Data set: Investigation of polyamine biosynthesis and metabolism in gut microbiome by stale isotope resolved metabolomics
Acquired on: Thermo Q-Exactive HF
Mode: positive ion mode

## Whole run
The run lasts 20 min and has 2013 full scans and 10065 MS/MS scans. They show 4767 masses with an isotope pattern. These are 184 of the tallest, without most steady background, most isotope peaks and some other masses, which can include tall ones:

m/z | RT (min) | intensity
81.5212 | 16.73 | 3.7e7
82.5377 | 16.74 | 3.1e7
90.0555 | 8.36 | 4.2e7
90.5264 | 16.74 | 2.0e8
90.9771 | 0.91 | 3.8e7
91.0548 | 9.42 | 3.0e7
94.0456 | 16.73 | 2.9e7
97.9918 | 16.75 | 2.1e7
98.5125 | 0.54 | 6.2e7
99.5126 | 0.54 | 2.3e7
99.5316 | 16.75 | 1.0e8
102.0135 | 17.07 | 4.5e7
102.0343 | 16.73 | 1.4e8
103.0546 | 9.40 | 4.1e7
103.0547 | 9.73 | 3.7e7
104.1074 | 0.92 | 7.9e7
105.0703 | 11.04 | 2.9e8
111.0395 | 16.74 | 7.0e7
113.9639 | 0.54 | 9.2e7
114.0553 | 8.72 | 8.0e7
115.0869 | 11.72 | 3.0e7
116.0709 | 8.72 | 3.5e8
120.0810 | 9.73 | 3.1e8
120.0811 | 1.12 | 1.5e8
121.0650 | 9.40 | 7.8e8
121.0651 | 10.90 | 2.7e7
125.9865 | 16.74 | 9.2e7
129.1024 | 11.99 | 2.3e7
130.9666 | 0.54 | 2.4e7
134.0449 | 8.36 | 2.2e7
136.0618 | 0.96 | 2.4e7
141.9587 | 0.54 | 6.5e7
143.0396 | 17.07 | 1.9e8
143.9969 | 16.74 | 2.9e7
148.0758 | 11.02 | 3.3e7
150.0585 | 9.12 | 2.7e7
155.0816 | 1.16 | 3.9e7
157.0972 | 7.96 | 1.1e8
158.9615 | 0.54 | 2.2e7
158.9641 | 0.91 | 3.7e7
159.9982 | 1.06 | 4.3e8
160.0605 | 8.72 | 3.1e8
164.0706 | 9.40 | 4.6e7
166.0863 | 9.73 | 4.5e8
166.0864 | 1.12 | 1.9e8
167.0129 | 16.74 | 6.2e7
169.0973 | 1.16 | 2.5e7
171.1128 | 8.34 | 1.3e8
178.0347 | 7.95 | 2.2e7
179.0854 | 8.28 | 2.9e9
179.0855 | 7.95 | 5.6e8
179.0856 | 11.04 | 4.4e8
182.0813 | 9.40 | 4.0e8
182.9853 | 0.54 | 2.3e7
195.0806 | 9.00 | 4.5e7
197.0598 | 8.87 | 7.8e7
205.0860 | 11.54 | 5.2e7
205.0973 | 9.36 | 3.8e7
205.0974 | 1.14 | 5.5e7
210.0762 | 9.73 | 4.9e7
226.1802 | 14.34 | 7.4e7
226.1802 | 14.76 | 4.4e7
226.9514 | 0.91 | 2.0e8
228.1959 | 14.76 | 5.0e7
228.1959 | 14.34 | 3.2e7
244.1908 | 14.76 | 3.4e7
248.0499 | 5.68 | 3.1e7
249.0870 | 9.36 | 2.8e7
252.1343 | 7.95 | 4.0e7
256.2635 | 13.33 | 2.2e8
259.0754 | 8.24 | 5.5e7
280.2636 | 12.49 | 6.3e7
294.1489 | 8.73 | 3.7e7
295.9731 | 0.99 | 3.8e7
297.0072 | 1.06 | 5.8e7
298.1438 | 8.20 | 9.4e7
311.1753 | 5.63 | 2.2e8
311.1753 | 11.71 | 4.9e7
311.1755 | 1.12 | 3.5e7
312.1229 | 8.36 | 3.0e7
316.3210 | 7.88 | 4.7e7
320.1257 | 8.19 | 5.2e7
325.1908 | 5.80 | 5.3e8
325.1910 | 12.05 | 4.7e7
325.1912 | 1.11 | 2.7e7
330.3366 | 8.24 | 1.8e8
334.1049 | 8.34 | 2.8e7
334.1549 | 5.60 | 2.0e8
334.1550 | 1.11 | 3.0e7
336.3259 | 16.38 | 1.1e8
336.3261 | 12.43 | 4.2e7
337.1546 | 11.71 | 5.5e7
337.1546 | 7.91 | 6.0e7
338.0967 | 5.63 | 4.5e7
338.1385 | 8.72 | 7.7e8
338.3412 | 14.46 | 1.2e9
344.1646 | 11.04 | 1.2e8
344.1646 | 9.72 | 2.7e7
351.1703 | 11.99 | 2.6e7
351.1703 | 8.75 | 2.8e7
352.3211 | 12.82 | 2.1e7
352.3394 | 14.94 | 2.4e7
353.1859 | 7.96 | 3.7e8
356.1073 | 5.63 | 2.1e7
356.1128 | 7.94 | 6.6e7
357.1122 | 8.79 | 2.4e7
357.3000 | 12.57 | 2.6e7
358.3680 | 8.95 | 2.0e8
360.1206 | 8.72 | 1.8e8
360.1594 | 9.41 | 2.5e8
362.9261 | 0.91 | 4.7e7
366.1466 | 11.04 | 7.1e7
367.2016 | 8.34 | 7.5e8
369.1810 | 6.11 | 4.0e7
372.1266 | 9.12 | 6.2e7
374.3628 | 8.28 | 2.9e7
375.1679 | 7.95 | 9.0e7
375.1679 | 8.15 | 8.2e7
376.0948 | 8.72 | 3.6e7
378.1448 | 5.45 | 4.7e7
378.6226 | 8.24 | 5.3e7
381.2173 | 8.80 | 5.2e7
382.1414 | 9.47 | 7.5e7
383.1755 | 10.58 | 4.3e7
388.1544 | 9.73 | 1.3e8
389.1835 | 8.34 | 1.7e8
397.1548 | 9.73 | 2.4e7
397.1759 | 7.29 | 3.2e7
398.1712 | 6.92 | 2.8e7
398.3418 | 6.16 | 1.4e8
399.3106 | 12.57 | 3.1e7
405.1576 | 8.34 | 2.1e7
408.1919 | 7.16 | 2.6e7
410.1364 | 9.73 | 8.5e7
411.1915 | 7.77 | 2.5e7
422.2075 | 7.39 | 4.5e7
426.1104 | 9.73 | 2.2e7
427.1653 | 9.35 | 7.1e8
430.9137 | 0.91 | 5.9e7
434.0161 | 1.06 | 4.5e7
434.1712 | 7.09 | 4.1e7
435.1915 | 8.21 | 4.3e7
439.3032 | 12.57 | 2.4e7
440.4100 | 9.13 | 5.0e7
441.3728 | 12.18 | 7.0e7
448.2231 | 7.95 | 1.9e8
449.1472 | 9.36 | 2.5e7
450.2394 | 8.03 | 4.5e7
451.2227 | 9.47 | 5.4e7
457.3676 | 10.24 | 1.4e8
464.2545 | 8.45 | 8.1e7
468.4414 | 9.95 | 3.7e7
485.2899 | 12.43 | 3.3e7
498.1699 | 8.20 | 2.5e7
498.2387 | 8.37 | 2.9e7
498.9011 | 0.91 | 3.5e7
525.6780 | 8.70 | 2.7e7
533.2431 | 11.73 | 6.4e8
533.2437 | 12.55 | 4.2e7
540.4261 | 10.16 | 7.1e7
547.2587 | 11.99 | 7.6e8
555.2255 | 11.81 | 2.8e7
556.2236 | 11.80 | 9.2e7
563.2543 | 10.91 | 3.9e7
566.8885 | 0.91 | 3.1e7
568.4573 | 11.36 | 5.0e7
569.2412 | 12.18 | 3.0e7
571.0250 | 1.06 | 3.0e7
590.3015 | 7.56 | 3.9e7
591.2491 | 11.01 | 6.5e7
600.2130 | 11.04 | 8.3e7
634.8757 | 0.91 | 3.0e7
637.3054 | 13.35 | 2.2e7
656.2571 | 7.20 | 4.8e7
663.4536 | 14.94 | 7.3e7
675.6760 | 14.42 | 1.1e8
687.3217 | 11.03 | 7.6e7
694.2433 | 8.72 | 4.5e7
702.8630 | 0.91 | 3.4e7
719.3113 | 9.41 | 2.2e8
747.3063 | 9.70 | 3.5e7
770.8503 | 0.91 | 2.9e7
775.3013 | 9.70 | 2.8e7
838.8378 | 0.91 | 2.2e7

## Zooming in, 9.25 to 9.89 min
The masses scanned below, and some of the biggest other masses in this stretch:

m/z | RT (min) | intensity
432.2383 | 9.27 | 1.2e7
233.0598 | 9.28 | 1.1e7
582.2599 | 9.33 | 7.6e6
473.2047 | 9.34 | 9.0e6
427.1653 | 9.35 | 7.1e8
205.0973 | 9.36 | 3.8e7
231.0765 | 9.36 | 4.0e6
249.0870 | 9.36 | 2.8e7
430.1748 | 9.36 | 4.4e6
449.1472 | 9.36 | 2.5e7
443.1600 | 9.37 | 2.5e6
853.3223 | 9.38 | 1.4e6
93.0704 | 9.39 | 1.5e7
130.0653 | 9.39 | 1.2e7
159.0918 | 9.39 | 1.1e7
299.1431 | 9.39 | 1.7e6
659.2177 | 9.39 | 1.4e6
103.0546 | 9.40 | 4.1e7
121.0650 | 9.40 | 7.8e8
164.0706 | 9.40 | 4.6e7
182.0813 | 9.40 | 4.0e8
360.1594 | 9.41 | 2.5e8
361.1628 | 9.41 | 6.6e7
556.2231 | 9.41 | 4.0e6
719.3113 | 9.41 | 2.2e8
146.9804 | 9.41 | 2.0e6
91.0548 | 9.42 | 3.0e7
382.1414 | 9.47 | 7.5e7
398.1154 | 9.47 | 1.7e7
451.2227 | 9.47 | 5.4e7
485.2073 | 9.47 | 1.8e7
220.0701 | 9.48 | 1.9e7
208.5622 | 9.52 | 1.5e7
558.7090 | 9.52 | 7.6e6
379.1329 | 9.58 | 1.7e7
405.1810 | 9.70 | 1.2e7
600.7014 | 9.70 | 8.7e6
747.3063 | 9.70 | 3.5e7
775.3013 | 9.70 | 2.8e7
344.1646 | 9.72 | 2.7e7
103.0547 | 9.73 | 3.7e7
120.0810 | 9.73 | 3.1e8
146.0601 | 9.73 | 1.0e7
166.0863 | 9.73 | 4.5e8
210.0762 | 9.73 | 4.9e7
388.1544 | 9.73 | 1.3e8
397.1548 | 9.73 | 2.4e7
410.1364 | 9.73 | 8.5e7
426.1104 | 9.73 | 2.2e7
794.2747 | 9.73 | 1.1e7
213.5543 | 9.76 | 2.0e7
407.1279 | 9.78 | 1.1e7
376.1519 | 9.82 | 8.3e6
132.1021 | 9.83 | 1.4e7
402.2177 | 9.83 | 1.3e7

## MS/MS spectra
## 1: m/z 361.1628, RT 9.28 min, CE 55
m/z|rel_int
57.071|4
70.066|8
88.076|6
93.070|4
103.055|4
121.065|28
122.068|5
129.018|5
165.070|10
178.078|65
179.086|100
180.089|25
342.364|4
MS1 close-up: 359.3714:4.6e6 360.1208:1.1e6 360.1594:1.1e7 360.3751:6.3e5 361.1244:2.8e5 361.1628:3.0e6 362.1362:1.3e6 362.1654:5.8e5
Ion formula C23H22NO3+; adduct and structure open. Class: Fluorenes. The selected precursor is its M+1 isotope peak.

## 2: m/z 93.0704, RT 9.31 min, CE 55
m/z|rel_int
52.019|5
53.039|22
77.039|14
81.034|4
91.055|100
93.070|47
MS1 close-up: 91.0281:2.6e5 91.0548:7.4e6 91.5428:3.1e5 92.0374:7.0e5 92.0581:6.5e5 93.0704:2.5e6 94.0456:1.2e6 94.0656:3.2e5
Ion formula C7H9+; adduct and structure open.

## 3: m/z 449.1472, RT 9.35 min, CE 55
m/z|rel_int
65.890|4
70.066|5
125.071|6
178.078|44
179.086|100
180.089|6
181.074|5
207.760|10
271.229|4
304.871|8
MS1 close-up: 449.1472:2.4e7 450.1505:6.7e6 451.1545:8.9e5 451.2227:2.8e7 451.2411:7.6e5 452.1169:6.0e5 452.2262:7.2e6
Likely O=C(NC(Cc1c[nH]c2ccccc12)C(=O)O)OCC1c2ccccc2-c2ccccc21 (C26H22N2O4, [M+Na]+). Class: Fluorenes. This ion alone may not settle the call.
Assigned peaks:
70.066 C4H8N+
125.071 C6H9N2O+
178.078 C14H10+•
179.086 C14H11+ from *CC1c2ccccc2-c2ccccc21
181.074 C10H10N2Na+

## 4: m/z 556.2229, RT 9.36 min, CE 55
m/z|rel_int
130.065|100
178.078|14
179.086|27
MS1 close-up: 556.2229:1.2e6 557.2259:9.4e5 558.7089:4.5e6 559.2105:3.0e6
Tentative composition C35H30N3O4+.
Assigned peaks:
130.065 C9H8N+
178.078 C14H10+•
179.086 C14H11+

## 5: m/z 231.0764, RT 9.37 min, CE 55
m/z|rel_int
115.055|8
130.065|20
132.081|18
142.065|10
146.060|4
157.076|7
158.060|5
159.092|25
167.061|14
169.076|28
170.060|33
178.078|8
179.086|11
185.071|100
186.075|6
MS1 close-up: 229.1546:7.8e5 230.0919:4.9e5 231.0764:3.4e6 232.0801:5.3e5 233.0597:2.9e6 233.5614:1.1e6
C12H11N2O3+; most likely C12H10N2O3 as [M+H]+. No structure assigned.
Assigned peaks:
115.055 C9H7+
130.065 C9H8N+
132.081 C9H10N+
142.065 C10H8N+
146.060 C9H8NO+
157.076 C10H9N2+
158.060 C10H8NO+
159.092 C10H11N2+
167.061 C11H7N2+
169.076 C11H9N2+
170.060 C11H8NO+
185.071 C11H9N2O+

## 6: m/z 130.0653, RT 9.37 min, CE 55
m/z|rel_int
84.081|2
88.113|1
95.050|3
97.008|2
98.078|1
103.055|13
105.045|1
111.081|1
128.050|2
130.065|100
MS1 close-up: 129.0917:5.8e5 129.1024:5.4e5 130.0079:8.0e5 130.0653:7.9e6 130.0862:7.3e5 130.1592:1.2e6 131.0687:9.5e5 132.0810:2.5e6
Ion formula C9H8N+; adduct and structure open. May be an in-source fragment.
Assigned peaks:
103.055 C8H7+
130.065 precursor

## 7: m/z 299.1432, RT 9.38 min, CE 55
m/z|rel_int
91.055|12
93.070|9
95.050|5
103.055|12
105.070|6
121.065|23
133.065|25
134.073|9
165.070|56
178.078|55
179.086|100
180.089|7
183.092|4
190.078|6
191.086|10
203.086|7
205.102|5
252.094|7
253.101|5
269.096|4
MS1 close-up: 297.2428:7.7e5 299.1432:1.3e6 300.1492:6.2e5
C22H19O+; most likely C22H18O as [M+H]+. No structure assigned.
Assigned peaks:
91.055 C7H7+
93.070 C7H9+
95.050 C6H7O+
103.055 C8H7+
105.070 C8H9+
121.065 C8H9O+
133.065 C9H9O+
165.070 C13H9+
178.078 C14H10+•
179.086 C14H11+
191.086 C15H11+
203.086 C16H11+
205.102 C16H13+

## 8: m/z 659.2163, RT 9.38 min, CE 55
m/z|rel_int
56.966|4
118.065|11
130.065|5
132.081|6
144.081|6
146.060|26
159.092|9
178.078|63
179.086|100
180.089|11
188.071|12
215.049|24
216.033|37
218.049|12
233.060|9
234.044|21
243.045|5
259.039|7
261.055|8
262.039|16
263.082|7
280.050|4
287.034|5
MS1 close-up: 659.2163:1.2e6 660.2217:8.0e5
Small ions: 159.092 C10H11N2+, 146.060 C9H8NO+, 144.081 C10H10N+, 132.081 C9H10N+, 118.065 C8H8N+.

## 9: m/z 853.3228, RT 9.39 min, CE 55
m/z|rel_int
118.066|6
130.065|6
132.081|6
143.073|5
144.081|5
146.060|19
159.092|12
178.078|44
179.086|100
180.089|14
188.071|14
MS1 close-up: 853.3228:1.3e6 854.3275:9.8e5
Comes out with scan 3, and together they fit one molecule, C26H22N2O4, as [M+Na]+ there and [2M+H]+ here. Likely O=C(NC(Cc1c[nH]c2ccccc12)C(=O)O)OCC1c2ccccc2-c2ccccc21 (C26H22N2O4, [2M+H]+). This ion alone may not settle the call.
Assigned peaks:
118.066 C8H8N+ from *c1c[nH]c2ccccc12
130.065 C9H8N+ indolylmethyl (quinolinium)
132.081 C9H10N+ from *Cc1c[nH]c2ccccc12
144.081 C10H10N+
146.060 C9H8NO+
159.092 C10H11N2+ tryptophan immonium
178.078 C14H10+•
179.086 C14H11+ from *CC1c2ccccc2-c2ccccc21
188.071 C11H10NO2+ from *C(Cc1c[nH]c2ccccc12)C(=O)O

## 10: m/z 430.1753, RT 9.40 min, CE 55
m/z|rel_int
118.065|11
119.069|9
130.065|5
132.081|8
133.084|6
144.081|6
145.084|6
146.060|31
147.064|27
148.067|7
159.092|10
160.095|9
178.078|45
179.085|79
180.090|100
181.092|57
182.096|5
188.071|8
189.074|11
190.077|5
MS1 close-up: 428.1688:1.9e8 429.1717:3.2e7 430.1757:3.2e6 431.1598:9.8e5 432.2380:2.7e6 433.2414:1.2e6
Small ions: 159.092 C10H11N2+, 146.060 C9H8NO+, 144.081 C10H10N+, 132.081 C9H10N+, 130.065 C9H8N+, 118.065 C8H8N+.

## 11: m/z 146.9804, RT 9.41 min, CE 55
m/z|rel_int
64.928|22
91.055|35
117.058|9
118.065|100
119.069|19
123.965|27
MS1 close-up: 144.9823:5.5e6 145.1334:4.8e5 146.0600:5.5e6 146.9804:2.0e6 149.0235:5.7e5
Unknown.

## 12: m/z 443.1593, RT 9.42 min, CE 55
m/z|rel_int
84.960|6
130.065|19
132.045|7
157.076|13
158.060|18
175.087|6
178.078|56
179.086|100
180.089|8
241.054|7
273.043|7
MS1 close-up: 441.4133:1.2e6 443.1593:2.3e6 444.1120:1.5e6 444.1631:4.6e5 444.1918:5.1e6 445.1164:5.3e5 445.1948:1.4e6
C26H23N2O5+; most likely C26H22N2O5 as [M+H]+. No structure assigned.
Chance of each structure for C26H22N2O5 [M+H]+:
46% O=C(NC(CC1C(=O)Nc2ccccc21)C(=O)O)OCC1c2ccccc2-c2ccccc21
6% O=C(O)C1CC2(O)c3ccccc3NC2N1C(=O)OCC1c2ccccc2-c2ccccc21 (in silico)
48% something else
Assigned peaks:
130.065 C9H8N+
132.045 C8H6NO+
157.076 C10H9N2+
158.060 C10H8NO+
175.087 C10H11N2O+
178.078 C14H10+•
179.086 C14H11+

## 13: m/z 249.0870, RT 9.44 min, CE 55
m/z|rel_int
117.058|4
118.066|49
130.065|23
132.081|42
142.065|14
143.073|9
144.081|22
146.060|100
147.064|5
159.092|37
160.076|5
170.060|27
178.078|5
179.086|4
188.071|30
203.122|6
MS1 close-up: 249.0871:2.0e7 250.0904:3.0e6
[M+H]+ of C12H12N2O4; best candidate, uncertain: 2-(carboxyamino)-3-(1H-indol-3-yl)propanoic acid, O=C(O)NC(Cc1c[nH]c2ccccc12)C(=O)O. Class: Carboxylic acids and derivatives.
Chance of each structure for C12H12N2O4 [M+H]+:
64% 2-(carboxyamino)-3-(1H-indol-3-yl)propanoic acid, O=C(O)NC(Cc1c[nH]c2ccccc12)C(=O)O
3% 3-(2-amino-2-carboxyethyl)indole-1-carboxylic acid, NC(Cc1cn(C(=O)O)c2ccccc12)C(=O)O
33% something else
Assigned peaks:
118.066 C8H8N+
130.065 C9H8N+
132.081 C9H10N+
142.065 C10H8N+
144.081 C10H10N+
146.060 C9H8NO+
159.092 C10H11N2+
160.076 C10H10NO+
170.060 C11H8NO+
188.071 C11H10NO2+

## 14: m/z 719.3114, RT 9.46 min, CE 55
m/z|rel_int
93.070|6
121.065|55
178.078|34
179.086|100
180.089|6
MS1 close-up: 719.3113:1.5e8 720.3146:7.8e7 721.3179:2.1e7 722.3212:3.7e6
Tentative composition C46H43N2O6+.
Chance of each structure for C23H21NO3 [2M+H]+:
19% 9H-fluoren-9-ylmethyl N-[2-(4-hydroxyphenyl)ethyl]carbamate, O=C(NCCc1ccc(O)cc1)OCC1c2ccccc2-c2ccccc21 (in silico)
81% something else
Assigned peaks:
93.070 C7H9+
121.065 C8H9O+
178.078 C14H10+•
179.086 C14H11+

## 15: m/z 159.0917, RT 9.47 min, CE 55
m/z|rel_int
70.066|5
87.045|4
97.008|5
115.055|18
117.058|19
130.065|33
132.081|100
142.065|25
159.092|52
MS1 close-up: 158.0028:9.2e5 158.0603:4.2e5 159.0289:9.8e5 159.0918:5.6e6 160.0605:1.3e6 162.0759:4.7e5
Comes out with scan 13, which has this ion among its fragments, so it may be a piece broken off in the ion source. Without that clue: C10H11N2+; most likely C10H10N2 as [M+H]+. No structure assigned.
Chance of each structure for C10H10N2 [M+H]+:
15% 1,2,3,4-tetrahydropyrrolo[2,3-b]indole, c1ccc2c3c([nH]c2c1)NCC3
85% something else
Assigned peaks:
70.066 C4H8N+
115.055 C9H7+
117.058 C8H7N+•
130.065 C9H8N+
132.081 C9H10N+
142.065 C10H8N+
159.092 precursor

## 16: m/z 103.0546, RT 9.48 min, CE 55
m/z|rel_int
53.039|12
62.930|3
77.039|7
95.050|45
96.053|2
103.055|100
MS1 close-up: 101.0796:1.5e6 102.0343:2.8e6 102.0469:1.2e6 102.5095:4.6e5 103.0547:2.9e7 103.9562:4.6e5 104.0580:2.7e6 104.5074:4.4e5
Ion formula C8H7+; adduct and structure open.

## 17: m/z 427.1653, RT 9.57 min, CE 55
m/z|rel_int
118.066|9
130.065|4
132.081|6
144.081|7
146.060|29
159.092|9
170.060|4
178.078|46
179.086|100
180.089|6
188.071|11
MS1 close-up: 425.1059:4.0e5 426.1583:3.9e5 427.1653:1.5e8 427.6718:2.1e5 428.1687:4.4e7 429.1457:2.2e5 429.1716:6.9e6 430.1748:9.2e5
This mass peaks at the same time as that of scan 3, and together they fit one molecule, C26H22N2O4, as [M+Na]+ there and [M+H]+ here. C26H22N2O4, [M+H]+, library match (level 2). SMILES O=C(NC(Cc1c[nH]c2ccccc12)C(=O)O)OCC1c2ccccc2-c2ccccc21.
Assigned peaks:
118.066 C8H8N+ from *c1c[nH]c2ccccc12
130.065 C9H8N+ indolylmethyl (quinolinium)
132.081 C9H10N+ from *Cc1c[nH]c2ccccc12
144.081 C10H10N+
146.060 C9H8NO+
159.092 C10H11N2+ tryptophan immonium
170.060 C11H8NO+
178.078 C14H10+•
179.086 C14H11+ from *CC1c2ccccc2-c2ccccc21
188.071 C11H10NO2+ from *C(Cc1c[nH]c2ccccc12)C(=O)O

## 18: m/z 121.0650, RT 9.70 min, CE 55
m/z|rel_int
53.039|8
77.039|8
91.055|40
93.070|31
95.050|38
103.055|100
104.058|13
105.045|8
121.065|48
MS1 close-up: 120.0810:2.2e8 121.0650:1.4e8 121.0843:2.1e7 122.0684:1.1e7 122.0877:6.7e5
Ion formula C8H9O+; adduct and structure open. May be an in-source fragment.
Assigned peaks:
53.039 C4H5+
77.039 C6H5+
91.055 C7H7+
93.070 C7H9+
95.050 C6H7O+
103.055 C8H7+
121.065 precursor

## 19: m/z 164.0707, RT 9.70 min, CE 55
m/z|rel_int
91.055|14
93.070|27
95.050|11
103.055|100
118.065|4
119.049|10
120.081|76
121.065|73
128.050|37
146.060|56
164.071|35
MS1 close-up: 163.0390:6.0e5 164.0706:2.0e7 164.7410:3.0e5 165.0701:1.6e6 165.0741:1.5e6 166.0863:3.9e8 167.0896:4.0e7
Ion formula C9H10NO2+; adduct and structure open.
Chance of each structure for C9H9NO2 [M+H]+:
49% 4-phenyl-1,3-oxazolidin-2-one, O=C1NC(c2ccccc2)CO1
4% 2-isocyanato-2-phenylethanol, O=C=NC(CO)c1ccccc1
3% 5-phenyl-1,3-oxazolidin-2-one, O=C1NCC(c2ccccc2)O1
44% something else
Assigned peaks:
91.055 C7H7+
93.070 C7H9+
95.050 C6H7O+
103.055 C8H7+
118.065 C8H8N+
119.049 C8H7O+
120.081 C8H10N+
121.065 C8H9O+
128.050 C9H6N+
146.060 C9H8NO+
164.071 precursor

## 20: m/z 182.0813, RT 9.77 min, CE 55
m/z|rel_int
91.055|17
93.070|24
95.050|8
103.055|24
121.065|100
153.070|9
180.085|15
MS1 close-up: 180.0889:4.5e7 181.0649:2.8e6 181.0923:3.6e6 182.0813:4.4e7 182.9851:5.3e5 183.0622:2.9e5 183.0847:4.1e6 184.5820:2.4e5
Ion formula C9H12NO3+; adduct and structure open.
Assigned peaks:
91.055 C7H7+
93.070 C7H9+
95.050 C6H7O+
103.055 C8H7+
121.065 C8H9O+

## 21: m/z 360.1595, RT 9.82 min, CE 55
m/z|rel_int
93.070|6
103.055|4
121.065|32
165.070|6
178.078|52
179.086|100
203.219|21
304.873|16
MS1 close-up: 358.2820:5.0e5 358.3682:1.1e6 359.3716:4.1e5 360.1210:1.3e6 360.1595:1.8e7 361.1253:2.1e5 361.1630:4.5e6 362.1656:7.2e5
Ion formula C23H22NO3+; adduct and structure open. Class: Fluorenes.
Assigned peaks:
93.070 C7H9+
103.055 C8H7+
121.065 C8H9O+
165.070 C13H9+
178.078 C14H10+•
179.086 C14H11+

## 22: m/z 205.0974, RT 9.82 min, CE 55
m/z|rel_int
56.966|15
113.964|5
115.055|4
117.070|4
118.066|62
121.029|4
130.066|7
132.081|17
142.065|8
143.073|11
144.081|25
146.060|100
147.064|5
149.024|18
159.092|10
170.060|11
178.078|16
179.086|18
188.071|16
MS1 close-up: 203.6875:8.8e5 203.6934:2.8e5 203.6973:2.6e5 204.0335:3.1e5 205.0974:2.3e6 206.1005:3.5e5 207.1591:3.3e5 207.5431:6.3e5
[M+H]+ of C11H12N2O2. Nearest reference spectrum Tryptophan, NC(Cc1c[nH]c2ccccc12)C(=O)O; the fit is partial, so an isomer is as likely. Class: Organoheterocyclic compounds > Indoles and derivatives.
Assigned peaks:
115.055 C9H7+
117.070 C9H9+
118.066 C8H8N+
130.066 C9H8N+
132.081 C9H10N+
142.065 C10H8N+
143.073 C10H9N+•
144.081 C10H10N+
146.060 C9H8NO+
159.092 C10H11N2+
170.060 C11H8NO+
188.071 C11H10NO2+

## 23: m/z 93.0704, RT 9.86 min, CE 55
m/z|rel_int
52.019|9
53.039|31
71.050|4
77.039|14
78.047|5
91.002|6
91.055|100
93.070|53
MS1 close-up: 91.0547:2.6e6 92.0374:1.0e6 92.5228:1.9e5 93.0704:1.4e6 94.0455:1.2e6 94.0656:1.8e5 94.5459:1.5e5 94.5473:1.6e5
Comes out with scan 18, whose fragments include this mass, so it may be a piece broken off in the ion source. Without that clue: Ion formula C7H9+; adduct and structure open.

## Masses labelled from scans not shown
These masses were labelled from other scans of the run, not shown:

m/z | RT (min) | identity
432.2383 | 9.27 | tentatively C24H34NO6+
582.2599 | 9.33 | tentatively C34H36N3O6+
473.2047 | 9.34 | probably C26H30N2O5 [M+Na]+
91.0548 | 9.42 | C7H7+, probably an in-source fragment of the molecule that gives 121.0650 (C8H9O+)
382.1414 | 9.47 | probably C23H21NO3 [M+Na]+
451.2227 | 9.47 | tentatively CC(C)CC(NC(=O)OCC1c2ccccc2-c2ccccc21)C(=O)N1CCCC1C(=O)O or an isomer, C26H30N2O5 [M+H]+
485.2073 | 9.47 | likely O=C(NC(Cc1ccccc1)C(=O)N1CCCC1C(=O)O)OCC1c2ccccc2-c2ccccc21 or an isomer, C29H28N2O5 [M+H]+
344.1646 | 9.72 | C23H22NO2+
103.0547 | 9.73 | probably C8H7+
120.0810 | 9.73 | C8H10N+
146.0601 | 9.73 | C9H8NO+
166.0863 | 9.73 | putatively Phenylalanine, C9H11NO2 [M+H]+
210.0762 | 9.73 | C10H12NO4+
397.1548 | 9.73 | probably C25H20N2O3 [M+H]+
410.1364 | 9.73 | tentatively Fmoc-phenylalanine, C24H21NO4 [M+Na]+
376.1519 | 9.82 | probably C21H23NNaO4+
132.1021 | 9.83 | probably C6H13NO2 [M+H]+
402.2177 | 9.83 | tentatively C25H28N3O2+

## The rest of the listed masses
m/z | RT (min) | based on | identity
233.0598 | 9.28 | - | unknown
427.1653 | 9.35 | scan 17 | putatively O=C(NC(Cc1c[nH]c2ccccc12)C(=O)O)OCC1c2ccccc2-c2ccccc21, C26H22N2O4 [M+H]+
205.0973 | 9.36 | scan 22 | tentatively Tryptophan or an isomer, C11H12N2O2 [M+H]+
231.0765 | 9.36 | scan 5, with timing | probably [M+H-H2O]+ of the molecule that gives 249.0870 (C12H12N2O4)
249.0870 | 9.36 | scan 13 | tentatively 2-(carboxyamino)-3-(1H-indol-3-yl)propanoic acid, C12H12N2O4 [M+H]+
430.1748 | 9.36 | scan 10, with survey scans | probably an isotope peak of 427.1653
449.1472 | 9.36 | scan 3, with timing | probably [M+Na]+ of the molecule that gives 427.1653 (C26H22N2O4)
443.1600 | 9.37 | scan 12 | probably C26H22N2O5 [M+H]+
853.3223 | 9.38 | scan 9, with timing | probably [2M+H]+ of the molecule that gives 427.1653 (C26H22N2O4)
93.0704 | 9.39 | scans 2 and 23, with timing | C7H9+, probably an in-source fragment of the molecule that gives 121.0650 (C8H9O+)
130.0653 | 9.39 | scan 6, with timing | C9H8N+, probably an in-source fragment of the molecule that gives 249.0870 (C12H12N2O4)
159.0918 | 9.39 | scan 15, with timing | C10H11N2+, probably an in-source fragment of the molecule that gives 249.0870 (C12H12N2O4)
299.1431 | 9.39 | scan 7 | probably C22H18O [M+H]+
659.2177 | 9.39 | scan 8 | unknown
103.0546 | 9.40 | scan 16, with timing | C8H7+, probably an in-source fragment of the molecule that gives 121.0650 (C8H9O+)
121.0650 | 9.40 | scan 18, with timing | C8H9O+, probably an in-source fragment of the molecule that gives 182.0813 (C9H12NO3+)
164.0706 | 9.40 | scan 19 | C9H10NO2+
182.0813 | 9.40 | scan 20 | C9H12NO3+
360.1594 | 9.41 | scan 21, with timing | probably [M+H]+ of the molecule that gives 382.1414 (C23H21NO3)
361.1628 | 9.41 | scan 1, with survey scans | probably an isotope peak of 360.1594
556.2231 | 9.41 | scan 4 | tentatively C35H30N3O4+
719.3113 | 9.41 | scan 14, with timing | probably [2M+H]+ of the molecule that gives 382.1414 (C23H21NO3)
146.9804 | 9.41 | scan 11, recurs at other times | unknown (perhaps background, or a peak's tail)
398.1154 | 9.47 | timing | probably [M+K]+ of the molecule that gives 382.1414 (C23H21NO3)
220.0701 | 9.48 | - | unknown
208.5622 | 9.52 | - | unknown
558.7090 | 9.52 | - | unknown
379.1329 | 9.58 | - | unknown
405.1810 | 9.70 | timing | probably [M+NH4]+ of the molecule that gives 410.1364 (tentatively Fmoc-phenylalanine)
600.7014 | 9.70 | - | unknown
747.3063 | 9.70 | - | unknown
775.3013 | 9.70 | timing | probably [2M+H]+ of the molecule that gives 410.1364 (tentatively Fmoc-phenylalanine)
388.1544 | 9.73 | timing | probably [M+H]+ of the molecule that gives 410.1364 (tentatively Fmoc-phenylalanine)
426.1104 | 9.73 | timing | probably [M+K]+ of the molecule that gives 410.1364 (tentatively Fmoc-phenylalanine)
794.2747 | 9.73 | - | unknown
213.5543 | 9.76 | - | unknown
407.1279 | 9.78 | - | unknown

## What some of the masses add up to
- At 9.35 min, 3 masses probably come from one molecule, putatively O=C(NC(Cc1c[nH]c2ccccc12)C(=O)O)OCC1c2ccccc2-c2ccccc21 (C26H22N2O4): 427.1653 [M+H]+, 449.1472 [M+Na]+ and 853.3223 [2M+H]+.
- At 9.36 min, 4 masses probably come from one molecule, tentatively 2-(carboxyamino)-3-(1H-indol-3-yl)propanoic acid (C12H12N2O4): 249.0870 [M+H]+, 231.0765 [M+H-H2O]+, 130.0653 fragment and 159.0918 fragment.
- At 9.47 min, 4 masses probably come from one molecule, C23H21NO3: 382.1414 [M+Na]+, 360.1594 [M+H]+, 398.1154 [M+K]+ and 719.3113 [2M+H]+.
- At 9.73 min, 5 masses probably come from one molecule, tentatively Fmoc-phenylalanine (C24H21NO4): 410.1364 [M+Na]+, 388.1544 [M+H]+, 405.1810 [M+NH4]+, 426.1104 [M+K]+ and 775.3013 [2M+H]+.